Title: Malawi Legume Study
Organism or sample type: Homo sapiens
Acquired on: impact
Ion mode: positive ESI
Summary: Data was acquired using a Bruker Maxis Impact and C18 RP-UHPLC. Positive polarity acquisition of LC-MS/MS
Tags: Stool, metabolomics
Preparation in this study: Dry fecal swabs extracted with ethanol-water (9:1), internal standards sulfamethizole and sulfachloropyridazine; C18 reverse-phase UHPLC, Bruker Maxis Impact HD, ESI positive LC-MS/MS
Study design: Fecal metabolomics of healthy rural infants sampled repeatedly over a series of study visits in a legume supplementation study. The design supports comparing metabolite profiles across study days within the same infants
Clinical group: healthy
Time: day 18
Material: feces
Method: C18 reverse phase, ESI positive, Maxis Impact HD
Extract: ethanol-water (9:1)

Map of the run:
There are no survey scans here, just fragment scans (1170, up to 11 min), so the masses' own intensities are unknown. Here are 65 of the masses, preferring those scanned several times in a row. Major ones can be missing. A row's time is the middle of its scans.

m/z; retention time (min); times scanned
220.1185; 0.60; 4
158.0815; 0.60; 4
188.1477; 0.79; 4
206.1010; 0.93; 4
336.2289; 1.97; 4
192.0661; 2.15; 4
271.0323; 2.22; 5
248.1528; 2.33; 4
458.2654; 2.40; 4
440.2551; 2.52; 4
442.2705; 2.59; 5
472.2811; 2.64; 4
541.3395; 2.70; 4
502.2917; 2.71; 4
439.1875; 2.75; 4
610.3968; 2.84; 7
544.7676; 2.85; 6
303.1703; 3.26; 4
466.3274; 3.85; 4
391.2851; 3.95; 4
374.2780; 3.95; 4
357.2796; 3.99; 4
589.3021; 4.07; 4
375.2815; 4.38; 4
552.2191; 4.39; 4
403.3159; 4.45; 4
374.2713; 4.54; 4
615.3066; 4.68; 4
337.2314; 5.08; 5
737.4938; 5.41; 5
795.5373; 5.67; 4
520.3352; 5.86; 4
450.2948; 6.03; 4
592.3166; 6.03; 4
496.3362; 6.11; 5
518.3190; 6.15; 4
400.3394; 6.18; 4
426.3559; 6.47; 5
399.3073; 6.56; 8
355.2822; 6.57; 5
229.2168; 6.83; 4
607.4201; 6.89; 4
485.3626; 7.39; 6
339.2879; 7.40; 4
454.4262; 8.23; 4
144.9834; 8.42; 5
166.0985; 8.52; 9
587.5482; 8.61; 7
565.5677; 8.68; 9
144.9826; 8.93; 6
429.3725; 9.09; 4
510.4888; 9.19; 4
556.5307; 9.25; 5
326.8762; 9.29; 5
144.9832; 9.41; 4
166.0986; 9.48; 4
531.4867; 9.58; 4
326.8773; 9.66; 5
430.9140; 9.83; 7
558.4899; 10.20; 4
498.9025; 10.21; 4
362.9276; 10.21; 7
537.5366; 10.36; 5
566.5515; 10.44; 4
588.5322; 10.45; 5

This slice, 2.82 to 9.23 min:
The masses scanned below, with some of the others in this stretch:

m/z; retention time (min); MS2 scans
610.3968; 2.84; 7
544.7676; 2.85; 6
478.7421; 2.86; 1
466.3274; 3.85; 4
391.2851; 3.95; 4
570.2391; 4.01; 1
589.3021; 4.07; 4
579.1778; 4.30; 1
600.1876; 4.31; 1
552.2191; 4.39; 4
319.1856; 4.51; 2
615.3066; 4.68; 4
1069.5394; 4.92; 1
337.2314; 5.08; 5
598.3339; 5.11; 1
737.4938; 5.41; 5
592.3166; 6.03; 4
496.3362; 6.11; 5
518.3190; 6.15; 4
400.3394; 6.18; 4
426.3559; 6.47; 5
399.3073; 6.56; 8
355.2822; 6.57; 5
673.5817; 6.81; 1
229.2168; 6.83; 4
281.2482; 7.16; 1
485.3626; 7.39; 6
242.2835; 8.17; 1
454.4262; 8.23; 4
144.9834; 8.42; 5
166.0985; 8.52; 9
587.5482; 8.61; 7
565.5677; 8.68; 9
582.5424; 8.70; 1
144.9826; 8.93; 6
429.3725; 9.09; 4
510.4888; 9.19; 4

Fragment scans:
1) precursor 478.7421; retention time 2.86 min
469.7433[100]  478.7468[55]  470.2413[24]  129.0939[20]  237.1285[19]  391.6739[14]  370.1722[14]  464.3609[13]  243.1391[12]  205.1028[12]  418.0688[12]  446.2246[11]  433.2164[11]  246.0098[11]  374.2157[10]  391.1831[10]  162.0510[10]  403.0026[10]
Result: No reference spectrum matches. Formula: undetermined.

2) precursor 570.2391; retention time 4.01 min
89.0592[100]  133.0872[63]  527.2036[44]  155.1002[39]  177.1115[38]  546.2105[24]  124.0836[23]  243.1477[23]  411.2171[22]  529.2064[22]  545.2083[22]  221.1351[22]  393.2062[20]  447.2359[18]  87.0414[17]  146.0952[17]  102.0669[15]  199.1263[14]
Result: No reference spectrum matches. Formula: undetermined. By mass alone: 89.0592 C4H9O2+.

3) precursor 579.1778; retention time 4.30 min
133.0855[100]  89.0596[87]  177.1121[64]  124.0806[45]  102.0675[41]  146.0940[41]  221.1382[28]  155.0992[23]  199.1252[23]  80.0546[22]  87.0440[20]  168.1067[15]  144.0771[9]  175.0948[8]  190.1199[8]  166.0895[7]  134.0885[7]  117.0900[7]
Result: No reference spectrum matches. Formula: undetermined. By mass alone: 89.0596 C4H9O2+, 87.0440 C4H7O2+.

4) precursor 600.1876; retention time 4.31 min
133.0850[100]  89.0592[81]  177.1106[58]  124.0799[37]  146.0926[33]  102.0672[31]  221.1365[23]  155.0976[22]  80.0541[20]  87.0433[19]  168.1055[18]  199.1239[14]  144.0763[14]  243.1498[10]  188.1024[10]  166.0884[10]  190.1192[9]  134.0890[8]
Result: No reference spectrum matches. Formula: undetermined. By mass alone: 89.0592 C4H9O2+, 87.0433 C4H7O2+.

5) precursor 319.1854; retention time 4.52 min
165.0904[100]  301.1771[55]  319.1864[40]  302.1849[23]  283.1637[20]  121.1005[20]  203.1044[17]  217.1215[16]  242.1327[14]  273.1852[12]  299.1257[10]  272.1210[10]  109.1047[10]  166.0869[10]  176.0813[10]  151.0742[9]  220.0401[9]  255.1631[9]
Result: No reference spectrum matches. Formula candidates: C14H27N2O6+, score 0.63. The first would be C14H26N2O6 as [M+H]+. Mass differences fit 2 H2O to 283.1637.

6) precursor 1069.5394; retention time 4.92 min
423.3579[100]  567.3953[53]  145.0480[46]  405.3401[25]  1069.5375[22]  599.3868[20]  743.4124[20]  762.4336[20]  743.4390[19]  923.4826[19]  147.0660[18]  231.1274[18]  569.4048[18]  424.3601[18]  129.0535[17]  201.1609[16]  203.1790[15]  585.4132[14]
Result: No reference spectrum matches. Formula: undetermined. Mass differences fit C6H10O4 to 923.4826.

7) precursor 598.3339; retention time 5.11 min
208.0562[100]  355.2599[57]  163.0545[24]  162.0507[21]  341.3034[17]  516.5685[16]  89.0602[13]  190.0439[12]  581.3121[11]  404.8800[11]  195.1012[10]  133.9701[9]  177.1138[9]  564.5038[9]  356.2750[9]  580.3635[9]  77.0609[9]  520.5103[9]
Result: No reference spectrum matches. Formula: undetermined. By mass alone: 89.0602 C4H9O2+, 77.0609 C3H9O2+.

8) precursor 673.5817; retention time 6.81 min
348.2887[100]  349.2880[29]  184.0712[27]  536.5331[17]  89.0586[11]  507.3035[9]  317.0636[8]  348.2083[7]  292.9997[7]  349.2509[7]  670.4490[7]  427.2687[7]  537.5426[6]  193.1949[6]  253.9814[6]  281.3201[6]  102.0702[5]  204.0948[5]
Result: Ion formula probably C40H78N2NaO4+. A better scan would help confirm this. (p = 0.84)

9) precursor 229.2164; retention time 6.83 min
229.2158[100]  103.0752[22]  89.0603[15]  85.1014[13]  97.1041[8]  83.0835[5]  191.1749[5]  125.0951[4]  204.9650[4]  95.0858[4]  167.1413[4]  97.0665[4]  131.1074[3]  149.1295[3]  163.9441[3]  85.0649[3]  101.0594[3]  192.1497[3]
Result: Assigned product ions: 103.0752 C5H11O2+, 85.1014 C6H13+. Composition C14H29O2+; not identified further. (p = 0.99) Class: Fatty Acyls.

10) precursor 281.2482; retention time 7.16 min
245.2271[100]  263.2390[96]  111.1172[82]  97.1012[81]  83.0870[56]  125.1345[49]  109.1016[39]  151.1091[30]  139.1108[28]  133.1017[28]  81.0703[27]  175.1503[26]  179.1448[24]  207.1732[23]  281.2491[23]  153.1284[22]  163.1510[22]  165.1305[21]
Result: Fragment formulas: 263.2390 C18H31O+, 245.2271 C18H29+, 139.1108 C9H15O+, 111.1172 C8H15+, 109.1016 C8H13+, 97.1012 C7H13+. Composition C18H33O2+; not identified further. (p = 1.00) Class: Fatty Acyls.

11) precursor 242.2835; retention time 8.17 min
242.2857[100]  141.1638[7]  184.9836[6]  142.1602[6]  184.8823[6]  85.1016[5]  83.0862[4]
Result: Assigned product ions: 142.1602 C9H20N+, 141.1638 C10H21+. Composition C16H36N+; not identified further. (p = 1.00) Class: Organonitrogen compounds.

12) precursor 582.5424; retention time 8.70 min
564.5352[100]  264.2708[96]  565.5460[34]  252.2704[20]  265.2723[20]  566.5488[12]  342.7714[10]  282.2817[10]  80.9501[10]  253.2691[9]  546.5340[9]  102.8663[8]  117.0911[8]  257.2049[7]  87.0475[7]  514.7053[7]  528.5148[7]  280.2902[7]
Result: Fragments: 564.5352 C36H70NO3+, 264.2708 C18H34N+. Likely formula C36H71NO4 ([M+H]+, ion C36H72NO4+). (p = 0.95) Class: Sphingolipids.

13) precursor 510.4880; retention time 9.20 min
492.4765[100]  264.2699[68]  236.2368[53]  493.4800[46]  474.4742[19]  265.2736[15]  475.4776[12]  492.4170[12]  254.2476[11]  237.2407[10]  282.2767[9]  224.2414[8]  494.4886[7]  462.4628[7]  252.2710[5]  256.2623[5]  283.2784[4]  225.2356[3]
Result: Fragments are those of a ceramide. Mass fits Cer 32:1;O2, C32H63NO3, as [M+H]+. Sum composition; the individual chains are not resolved.

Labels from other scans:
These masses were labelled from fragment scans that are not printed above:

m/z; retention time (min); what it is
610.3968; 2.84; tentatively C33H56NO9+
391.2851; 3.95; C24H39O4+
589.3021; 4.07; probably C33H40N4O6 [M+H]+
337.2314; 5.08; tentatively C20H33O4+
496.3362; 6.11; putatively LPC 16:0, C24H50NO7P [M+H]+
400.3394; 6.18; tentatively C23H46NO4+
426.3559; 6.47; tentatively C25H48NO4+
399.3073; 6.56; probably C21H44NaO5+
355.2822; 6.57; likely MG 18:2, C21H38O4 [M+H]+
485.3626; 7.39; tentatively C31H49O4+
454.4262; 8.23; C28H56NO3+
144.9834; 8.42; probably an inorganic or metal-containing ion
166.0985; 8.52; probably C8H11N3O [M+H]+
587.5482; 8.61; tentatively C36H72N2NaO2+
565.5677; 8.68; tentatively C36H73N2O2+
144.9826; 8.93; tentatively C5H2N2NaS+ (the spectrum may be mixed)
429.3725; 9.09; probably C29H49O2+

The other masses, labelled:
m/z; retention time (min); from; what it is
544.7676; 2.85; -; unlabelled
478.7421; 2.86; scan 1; unlabelled
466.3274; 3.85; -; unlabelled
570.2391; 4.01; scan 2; unlabelled
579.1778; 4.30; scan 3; unlabelled
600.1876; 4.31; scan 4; unlabelled
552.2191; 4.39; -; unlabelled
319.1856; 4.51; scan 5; unlabelled
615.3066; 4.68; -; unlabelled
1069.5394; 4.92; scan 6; unlabelled
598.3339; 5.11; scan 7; unlabelled
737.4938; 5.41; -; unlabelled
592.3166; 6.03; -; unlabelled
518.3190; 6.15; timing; probably [M+Na]+ of the molecule that gives 496.3362 (putatively LPC 16:0)
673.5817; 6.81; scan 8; tentatively C40H78N2NaO4+
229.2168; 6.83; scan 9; C14H29O2+
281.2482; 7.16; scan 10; C18H33O2+
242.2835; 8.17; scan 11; C16H36N+
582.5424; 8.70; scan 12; probably C36H71NO4 [M+H]+
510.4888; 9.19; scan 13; Cer 32:1;O2, C32H63NO3 [M+H]+

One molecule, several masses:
- At 6.11 min, 2 masses probably come from one molecule, putatively LPC 16:0 (C24H50NO7P): 496.3362 [M+H]+ and 518.3190 [M+Na]+.